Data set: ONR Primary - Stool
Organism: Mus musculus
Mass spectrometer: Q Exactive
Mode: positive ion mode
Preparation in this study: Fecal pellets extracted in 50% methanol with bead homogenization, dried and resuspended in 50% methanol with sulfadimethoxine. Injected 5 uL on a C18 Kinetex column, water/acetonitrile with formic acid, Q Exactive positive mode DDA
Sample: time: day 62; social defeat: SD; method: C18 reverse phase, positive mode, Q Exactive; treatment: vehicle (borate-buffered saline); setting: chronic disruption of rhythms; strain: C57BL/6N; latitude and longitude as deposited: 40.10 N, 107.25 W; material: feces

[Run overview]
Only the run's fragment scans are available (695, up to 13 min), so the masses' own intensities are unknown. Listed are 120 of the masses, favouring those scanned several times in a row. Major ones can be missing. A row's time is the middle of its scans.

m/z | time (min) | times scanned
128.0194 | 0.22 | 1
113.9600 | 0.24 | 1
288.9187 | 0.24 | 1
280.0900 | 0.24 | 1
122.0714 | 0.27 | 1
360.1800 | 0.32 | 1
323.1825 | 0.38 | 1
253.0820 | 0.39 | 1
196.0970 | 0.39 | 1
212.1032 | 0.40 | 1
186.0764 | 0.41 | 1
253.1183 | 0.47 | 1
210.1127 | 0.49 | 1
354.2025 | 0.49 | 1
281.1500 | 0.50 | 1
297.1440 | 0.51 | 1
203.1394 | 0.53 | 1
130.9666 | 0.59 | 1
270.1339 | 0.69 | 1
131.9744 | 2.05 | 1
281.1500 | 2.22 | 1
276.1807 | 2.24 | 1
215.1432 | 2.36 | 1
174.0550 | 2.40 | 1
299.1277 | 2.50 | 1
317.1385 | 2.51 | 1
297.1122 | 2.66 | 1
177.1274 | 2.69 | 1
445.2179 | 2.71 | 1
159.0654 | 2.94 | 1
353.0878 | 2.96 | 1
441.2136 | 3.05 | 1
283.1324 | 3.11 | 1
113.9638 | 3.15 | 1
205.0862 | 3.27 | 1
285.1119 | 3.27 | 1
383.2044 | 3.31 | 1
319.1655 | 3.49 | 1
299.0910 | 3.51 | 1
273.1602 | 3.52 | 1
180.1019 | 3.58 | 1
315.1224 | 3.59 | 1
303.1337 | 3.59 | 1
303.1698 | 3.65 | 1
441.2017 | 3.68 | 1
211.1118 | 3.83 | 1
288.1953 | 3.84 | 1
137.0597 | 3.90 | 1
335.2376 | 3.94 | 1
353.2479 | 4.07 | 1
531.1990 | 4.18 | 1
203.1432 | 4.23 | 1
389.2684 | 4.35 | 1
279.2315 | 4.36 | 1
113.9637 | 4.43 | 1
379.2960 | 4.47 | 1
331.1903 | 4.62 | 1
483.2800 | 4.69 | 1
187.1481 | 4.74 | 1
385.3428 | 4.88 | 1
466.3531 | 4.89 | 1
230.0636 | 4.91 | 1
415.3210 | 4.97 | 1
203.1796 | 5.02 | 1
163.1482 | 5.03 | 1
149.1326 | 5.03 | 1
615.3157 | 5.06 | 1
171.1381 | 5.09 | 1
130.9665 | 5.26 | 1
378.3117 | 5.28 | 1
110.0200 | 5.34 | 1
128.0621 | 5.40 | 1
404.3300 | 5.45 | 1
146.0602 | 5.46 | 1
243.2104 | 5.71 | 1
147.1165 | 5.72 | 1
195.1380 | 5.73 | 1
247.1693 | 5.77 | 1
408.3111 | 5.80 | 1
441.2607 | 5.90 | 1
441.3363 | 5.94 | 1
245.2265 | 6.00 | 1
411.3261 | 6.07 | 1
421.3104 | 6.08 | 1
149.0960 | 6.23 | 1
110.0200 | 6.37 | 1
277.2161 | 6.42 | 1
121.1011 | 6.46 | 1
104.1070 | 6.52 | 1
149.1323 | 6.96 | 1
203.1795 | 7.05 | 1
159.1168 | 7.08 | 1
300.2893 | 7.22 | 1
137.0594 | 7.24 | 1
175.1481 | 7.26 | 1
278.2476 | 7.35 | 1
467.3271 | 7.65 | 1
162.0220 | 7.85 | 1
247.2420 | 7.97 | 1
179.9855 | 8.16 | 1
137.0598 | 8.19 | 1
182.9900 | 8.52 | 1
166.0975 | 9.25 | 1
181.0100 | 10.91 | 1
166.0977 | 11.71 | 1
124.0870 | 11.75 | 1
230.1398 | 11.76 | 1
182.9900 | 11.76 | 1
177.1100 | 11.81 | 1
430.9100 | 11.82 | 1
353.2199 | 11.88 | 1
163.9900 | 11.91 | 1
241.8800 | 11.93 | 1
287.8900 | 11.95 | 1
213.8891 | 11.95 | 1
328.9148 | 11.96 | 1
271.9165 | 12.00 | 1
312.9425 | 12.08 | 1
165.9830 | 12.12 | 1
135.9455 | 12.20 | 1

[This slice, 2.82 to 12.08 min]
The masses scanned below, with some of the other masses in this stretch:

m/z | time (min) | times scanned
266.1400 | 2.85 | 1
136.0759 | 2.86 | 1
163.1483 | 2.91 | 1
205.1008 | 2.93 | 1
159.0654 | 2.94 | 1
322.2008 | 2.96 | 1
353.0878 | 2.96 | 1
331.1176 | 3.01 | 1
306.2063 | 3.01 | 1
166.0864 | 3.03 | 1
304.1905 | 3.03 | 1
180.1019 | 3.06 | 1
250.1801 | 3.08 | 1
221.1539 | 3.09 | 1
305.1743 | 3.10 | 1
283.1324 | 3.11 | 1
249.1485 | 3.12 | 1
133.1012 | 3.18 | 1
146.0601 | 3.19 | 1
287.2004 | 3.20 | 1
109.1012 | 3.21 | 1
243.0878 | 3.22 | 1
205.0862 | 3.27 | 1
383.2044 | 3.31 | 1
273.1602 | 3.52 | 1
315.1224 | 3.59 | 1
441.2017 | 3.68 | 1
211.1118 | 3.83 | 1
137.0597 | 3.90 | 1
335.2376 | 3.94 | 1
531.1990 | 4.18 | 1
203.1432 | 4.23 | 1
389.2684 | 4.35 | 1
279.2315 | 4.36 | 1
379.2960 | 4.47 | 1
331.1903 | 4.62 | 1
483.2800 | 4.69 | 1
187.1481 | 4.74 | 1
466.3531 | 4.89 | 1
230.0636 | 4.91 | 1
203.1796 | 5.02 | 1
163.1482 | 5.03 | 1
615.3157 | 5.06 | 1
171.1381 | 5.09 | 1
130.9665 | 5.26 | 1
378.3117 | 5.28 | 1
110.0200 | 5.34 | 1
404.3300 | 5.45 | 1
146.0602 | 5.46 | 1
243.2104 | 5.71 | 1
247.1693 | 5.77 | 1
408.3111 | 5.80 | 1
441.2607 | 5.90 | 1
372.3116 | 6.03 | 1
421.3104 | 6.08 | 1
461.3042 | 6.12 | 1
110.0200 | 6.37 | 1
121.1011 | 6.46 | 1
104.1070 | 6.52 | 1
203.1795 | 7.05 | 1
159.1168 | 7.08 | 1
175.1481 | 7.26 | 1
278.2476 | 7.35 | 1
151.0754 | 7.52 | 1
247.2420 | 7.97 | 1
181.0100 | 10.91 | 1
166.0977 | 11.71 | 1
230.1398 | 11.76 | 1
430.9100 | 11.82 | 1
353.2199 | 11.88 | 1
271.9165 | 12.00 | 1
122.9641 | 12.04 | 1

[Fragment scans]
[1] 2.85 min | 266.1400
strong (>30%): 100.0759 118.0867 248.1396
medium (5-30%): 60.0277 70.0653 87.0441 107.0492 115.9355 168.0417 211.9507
Composition C14H20NO4+; not identified further.
Peak assignments:
- 118.0867 C5H12NO2+
- 107.0492 C7H7O+
- 100.0759 C5H10NO+
- 87.0441 C4H7O2+
- 70.0653 C4H8N+

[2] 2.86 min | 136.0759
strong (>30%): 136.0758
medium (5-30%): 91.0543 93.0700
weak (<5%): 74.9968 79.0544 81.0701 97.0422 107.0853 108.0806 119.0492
Composition C8H10NO+; not identified further.
Peak assignments:
- 136.0758 precursor
- 119.0492 C8H7O+ loss of NH3
- 108.0806 C7H10N+ loss of CO
- 93.0700 C7H9+ loss of HNCO
- 91.0543 C7H7+ loss of CH3NO
- 81.0701 C6H9+ loss of C2HNO
- 79.0544 C6H7+ loss of C2H3NO

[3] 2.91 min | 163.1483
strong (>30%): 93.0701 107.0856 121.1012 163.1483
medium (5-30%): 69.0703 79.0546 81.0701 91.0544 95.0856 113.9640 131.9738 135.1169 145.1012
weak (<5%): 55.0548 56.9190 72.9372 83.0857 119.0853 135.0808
Composition C12H19+; not identified further.
Peak assignments:
- 163.1483 precursor
- 135.1169 C10H15+ loss of C2H4
- 121.1012 C9H13+ loss of C3H6
- 119.0853 C9H11+ loss of C3H8
- 107.0856 C8H11+ loss of C4H8
- 95.0856 C7H11+ loss of C5H8
- 93.0701 C7H9+ loss of C5H10
- 91.0544 C7H7+ loss of C5H12
- 83.0857 C6H11+ loss of C6H8
- 81.0701 C6H9+ loss of C6H10
- 79.0546 C6H7+ loss of C6H12
- 69.0703 C5H9+ loss of C7H10

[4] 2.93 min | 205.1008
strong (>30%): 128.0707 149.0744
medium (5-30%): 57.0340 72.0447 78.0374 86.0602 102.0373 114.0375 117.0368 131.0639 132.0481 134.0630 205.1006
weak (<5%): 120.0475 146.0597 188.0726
Likely formula C8H16N2O2S ([M+H]+, ion C8H17N2O2S+).
Ranked candidates for C8H16N2O2S [M+H]+:
- CCC(=O)NCCC(=O)NCCS (in silico) (0.10)
- none of these (0.90)
Peak assignments:
- 205.1006 precursor
- 149.0744 C5H13N2OS+ loss of C3H4O
- 134.0630 C5H12NOS+ loss of C3H5NO
- 132.0481 C5H10NOS+ loss of C3H7NO
- 131.0639 C5H11N2S+ loss of C3H6O2
- 128.0707 C6H10NO2+ loss of C2H7NS
- 117.0368 C5H9OS+ loss of C3H8N2O
- 114.0375 C5H8NS+ loss of C3H9NO2
- 102.0373 C4H8NS+
- 86.0602 C4H8NO+
- 78.0374 C2H8NS+
- 72.0447 C3H6NO+
- 57.0340 C3H5O+

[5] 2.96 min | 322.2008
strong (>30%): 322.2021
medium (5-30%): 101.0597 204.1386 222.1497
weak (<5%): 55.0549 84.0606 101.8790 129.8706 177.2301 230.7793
Composition C18H28NO4+; not identified further.
Peak assignments:
- 322.2021 precursor
- 222.1497 C13H20NO2+
- 204.1386 C13H18NO+
- 101.0597 C5H9O2+
- 55.0549 C4H7+

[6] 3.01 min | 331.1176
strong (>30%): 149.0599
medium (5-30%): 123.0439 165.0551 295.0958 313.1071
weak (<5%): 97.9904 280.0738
Likely formula C18H18O6 ([M+H]+, ion C18H19O6+). Likely class: Furanoid lignans.
Ranked candidates for C18H18O6 [M+H]+:
- 3,4-bis[(3,4-dihydroxyphenyl)methyl]oxolan-2-one, O=C1OCC(Cc2ccc(O)c(O)c2)C1Cc1ccc(O)c(O)c1 (0.13)
- O=C1OCC(Cc2cc(O)cc(O)c2)C1Cc1cc(O)cc(O)c1 (in silico) (0.06)
- none of these (0.81)
Peak assignments:
- 313.1071 C18H17O5+ loss of H2O
- 295.0958 C18H15O4+ loss of 2 H2O
- 165.0551 C9H9O3+
- 149.0599 C9H9O2+
- 123.0439 C7H7O2+

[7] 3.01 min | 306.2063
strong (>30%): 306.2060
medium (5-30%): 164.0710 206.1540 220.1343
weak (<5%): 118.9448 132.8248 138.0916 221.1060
Composition C18H28NO3+; not identified further.
Peak assignments:
- 306.2060 precursor
- 220.1343 C13H18NO2+ loss of C5H10O
- 206.1540 C13H20NO+
- 164.0710 C9H10NO2+
- 138.0916 C8H12NO+

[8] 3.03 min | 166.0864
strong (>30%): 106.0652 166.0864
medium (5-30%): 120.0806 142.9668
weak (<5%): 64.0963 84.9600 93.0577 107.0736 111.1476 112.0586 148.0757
Likely formula C9H11NO2 ([M+H]+, ion C9H12NO2+).
Ranked candidates for C9H11NO2 [M+H]+:
- 3-(4-Aminophenyl)propionic acid, Nc1ccc(CCC(=O)O)cc1 (0.42)
- 3-(3-aminophenyl)propanoic acid, Nc1cccc(CCC(=O)O)c1 (0.03)
- none of these (0.55)
Peak assignments:
- 166.0864 precursor
- 148.0757 C9H10NO+ loss of H2O
- 120.0806 C8H10N+ loss of CH2O2
- 107.0736 C7H9N+•
- 106.0652 C7H8N+ loss of C2H4O2

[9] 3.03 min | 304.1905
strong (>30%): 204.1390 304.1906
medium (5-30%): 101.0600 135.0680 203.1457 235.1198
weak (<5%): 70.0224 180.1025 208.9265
Composition C18H26NO3+; not identified further.
Peak assignments:
- 304.1906 precursor
- 235.1198 C13H17NO3+•
- 204.1390 C13H18NO+
- 180.1025 C10H14NO2+
- 135.0680 C8H9NO+•
- 101.0600 C5H9O2+

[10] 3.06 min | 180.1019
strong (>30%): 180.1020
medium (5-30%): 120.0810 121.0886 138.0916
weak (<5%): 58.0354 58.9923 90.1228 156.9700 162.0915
Composition C10H14NO2+; not identified further.
Peak assignments:
- 180.1020 precursor
- 162.0915 C10H12NO+ loss of H2O
- 138.0916 C8H12NO+ loss of C2H2O
- 121.0886 C8H11N+•
- 120.0810 C8H10N+ loss of C2H4O2

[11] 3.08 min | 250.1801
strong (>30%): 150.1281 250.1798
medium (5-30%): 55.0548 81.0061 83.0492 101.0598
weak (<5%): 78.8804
Composition C15H24NO2+; not identified further.
Peak assignments:
- 250.1798 precursor
- 150.1281 C10H16N+
- 101.0598 C5H9O2+
- 83.0492 C5H7O+
- 55.0548 C4H7+

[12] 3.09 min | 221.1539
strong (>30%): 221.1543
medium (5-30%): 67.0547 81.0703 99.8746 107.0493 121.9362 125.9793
Composition C14H21O2+; not identified further.
Ranked candidates for C14H20O2 [M+H]+:
- cyclohex-3-en-1-ylmethyl cyclohex-3-ene-1-carboxylate, O=C(OCC1CC=CCC1)C1CC=CCC1 (0.22)
- none of these (0.78)
Peak assignments:
- 221.1543 precursor
- 107.0493 C7H7O+
- 81.0703 C6H9+
- 67.0547 C5H7+

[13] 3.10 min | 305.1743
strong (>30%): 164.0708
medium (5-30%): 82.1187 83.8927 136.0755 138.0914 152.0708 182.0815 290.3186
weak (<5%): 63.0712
Ion formula probably C18H25O4+. This spectrum alone may not be enough to confirm it. Much of the strong signal is not assigned to this ion.

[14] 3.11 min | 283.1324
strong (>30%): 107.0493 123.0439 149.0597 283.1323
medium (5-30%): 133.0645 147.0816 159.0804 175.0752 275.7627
Composition C18H19O3+; not identified further.
Peak assignments:
- 283.1323 precursor
- 175.0752 C11H11O2+
- 159.0804 C11H11O+
- 149.0597 C9H9O2+
- 147.0816 C10H11O+
- 133.0645 C9H9O+
- 123.0439 C7H7O2+
- 107.0493 C7H7O+

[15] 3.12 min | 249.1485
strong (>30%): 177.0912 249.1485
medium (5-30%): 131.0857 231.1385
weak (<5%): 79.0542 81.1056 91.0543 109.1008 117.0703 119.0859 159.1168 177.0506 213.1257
Composition C15H21O3+; not identified further.
Peak assignments:
- 249.1485 precursor
- 231.1385 C15H19O2+ loss of H2O
- 177.0912 C11H13O2+ loss of C4H8O
- 159.1168 C12H15+ loss of C3H6O3
- 131.0857 C10H11+
- 117.0703 C9H9+
- 109.1008 C8H13+
- 91.0543 C7H7+

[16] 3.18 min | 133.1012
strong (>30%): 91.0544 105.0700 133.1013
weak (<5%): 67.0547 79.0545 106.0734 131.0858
Composition C10H13+; not identified further.
Peak assignments:
- 133.1013 precursor
- 105.0700 C8H9+ loss of C2H4
- 91.0544 C7H7+ loss of C3H6

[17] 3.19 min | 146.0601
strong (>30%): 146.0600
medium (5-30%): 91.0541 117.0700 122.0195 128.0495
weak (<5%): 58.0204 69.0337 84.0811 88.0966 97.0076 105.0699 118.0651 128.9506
Composition C9H8NO+; not identified further.
Peak assignments:
- 146.0600 precursor
- 128.0495 C9H6N+ loss of H2O
- 118.0651 C8H8N+ loss of CO
- 91.0541 C7H7+ loss of C2HNO
- 69.0337 C4H5O+ loss of C5H3N

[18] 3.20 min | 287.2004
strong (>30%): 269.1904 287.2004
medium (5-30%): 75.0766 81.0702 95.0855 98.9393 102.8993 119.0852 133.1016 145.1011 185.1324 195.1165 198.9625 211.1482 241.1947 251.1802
Composition C19H27O2+; not identified further.
Peak assignments:
- 287.2004 precursor
- 269.1904 C19H25O+ loss of H2O
- 251.1802 C19H23+ loss of 2 H2O
- 241.1947 C18H25+ loss of CH2O2
- 211.1482 C16H19+ loss of C3H8O2
- 185.1324 C14H17+
- 145.1011 C11H13+
- 133.1016 C10H13+
- 119.0852 C9H11+
- 95.0855 C7H11+
- 81.0702 C6H9+

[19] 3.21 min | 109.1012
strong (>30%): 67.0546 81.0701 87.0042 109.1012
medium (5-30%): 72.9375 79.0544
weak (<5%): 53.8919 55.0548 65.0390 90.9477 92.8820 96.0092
Composition C8H13+; not identified further. May be an in-source fragment.
Peak assignments:
- 109.1012 precursor
- 81.0701 C6H9+ loss of C2H4
- 79.0544 C6H7+ loss of C2H6
- 67.0546 C5H7+ loss of C3H6
- 55.0548 C4H7+ loss of C4H6

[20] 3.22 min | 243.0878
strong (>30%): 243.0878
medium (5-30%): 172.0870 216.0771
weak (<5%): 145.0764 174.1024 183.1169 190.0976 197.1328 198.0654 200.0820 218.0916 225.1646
Putatively lumichrome (C12H10N4O2, [M+H]+): Cc1cc2nc3nc(O)nc(O)c3nc2cc1C.
Peak assignments:
- 243.0878 precursor
- 216.0771 C11H10N3O2+ loss of HCN
- 200.0820 C11H10N3O+ loss of HNCO
- 172.0870 C10H10N3+ loss of C2HNO2

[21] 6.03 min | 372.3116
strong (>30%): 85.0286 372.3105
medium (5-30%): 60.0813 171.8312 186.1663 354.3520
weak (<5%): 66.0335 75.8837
Ion formula probably C21H42NO4+.
Peak assignments:
- 372.3105 precursor
- 85.0286 C4H5O2+
- 66.0335 C4H4N+
- 60.0813 C3H10N+

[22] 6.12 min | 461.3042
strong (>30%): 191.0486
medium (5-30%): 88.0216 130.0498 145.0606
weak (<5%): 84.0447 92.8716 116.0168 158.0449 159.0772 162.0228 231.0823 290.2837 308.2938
Small ions: 145.0606 C5H9N2O3+, 130.0498 C5H8NO3+. Tentative formulas, best first: C23H45N2O5S+ 0.37.

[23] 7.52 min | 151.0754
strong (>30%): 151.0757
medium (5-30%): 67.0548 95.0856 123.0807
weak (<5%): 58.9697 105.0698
Likely formula C9H10O2 ([M+H]+, ion C9H11O2+).
Ranked candidates for C9H10O2 [M+H]+:
- 2-Ethyl-4-(2-furanyl)-2-propenal, CCC(C=O)=Cc1ccco1 (0.12)
- 2-methyl-3-(3-methylfuran-2-yl)prop-2-enal, CC(C=O)=Cc1occc1C (0.06)
- none of these (0.82)
Peak assignments:
- 151.0757 precursor
- 123.0807 C8H11O+ loss of CO
- 105.0698 C8H9+ loss of CH2O2
- 95.0856 C7H11+ loss of C2O2
- 67.0548 C5H7+ loss of C4H4O2

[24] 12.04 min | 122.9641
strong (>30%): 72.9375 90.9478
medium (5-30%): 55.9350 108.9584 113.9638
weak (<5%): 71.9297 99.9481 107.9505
Reads as inorganic or metal-containing ion.

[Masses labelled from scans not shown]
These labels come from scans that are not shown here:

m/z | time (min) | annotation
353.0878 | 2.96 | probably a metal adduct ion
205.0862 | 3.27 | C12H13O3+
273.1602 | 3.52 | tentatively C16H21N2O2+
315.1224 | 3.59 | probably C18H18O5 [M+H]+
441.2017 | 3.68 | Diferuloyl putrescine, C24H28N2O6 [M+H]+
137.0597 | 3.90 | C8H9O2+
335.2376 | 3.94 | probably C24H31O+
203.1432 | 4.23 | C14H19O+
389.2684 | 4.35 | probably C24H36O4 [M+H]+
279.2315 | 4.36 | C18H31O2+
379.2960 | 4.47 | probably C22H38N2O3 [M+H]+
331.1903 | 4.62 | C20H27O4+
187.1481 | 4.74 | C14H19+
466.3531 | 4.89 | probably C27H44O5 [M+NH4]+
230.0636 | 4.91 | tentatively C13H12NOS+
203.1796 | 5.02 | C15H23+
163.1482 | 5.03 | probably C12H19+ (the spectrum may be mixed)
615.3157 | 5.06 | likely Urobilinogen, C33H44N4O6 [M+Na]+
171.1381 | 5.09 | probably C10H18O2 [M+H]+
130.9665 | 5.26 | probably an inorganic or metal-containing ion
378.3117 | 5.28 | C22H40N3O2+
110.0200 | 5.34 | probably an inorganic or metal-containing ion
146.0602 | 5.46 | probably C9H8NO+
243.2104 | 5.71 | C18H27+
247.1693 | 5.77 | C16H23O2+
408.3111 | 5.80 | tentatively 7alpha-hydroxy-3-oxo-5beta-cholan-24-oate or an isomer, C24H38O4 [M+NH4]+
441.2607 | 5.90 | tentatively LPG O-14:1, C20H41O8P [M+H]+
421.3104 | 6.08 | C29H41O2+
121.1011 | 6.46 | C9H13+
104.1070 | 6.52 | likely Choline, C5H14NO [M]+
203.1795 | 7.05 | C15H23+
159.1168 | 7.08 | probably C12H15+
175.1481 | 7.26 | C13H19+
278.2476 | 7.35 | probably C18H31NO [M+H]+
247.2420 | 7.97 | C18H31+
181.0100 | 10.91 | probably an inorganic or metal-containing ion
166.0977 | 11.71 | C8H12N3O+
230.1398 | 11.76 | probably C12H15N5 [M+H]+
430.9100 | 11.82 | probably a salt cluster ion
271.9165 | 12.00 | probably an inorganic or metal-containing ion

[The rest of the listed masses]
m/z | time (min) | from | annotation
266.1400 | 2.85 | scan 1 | C14H20NO4+
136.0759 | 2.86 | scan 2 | C8H10NO+
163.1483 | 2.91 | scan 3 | C12H19+
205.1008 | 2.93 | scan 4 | probably C8H16N2O2S [M+H]+
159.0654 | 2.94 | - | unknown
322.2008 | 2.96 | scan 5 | C18H28NO4+
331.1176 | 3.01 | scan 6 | probably C18H18O6 [M+H]+
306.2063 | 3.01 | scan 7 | C18H28NO3+
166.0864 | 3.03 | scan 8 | probably C9H11NO2 [M+H]+
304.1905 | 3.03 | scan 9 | C18H26NO3+
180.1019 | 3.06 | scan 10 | C10H14NO2+
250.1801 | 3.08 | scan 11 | C15H24NO2+
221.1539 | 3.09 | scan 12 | C14H21O2+
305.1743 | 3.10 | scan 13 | tentatively C18H25O4+ (the spectrum may be mixed)
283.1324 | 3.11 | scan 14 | C18H19O3+
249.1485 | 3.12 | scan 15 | C15H21O3+
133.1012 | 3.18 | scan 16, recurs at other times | C10H13+ (perhaps background, or a peak's tail)
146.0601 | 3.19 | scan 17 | C9H8NO+
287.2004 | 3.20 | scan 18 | C19H27O2+
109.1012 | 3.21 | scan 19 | C8H13+
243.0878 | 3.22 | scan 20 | putatively lumichrome, C12H10N4O2 [M+H]+
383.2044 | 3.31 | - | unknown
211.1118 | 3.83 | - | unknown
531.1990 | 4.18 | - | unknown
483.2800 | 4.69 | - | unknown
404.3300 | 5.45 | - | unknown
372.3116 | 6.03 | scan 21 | tentatively C21H42NO4+
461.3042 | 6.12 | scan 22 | unknown
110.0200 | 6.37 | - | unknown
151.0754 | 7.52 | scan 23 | probably C9H10O2 [M+H]+
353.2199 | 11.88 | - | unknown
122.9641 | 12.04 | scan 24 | probably an inorganic or metal-containing ion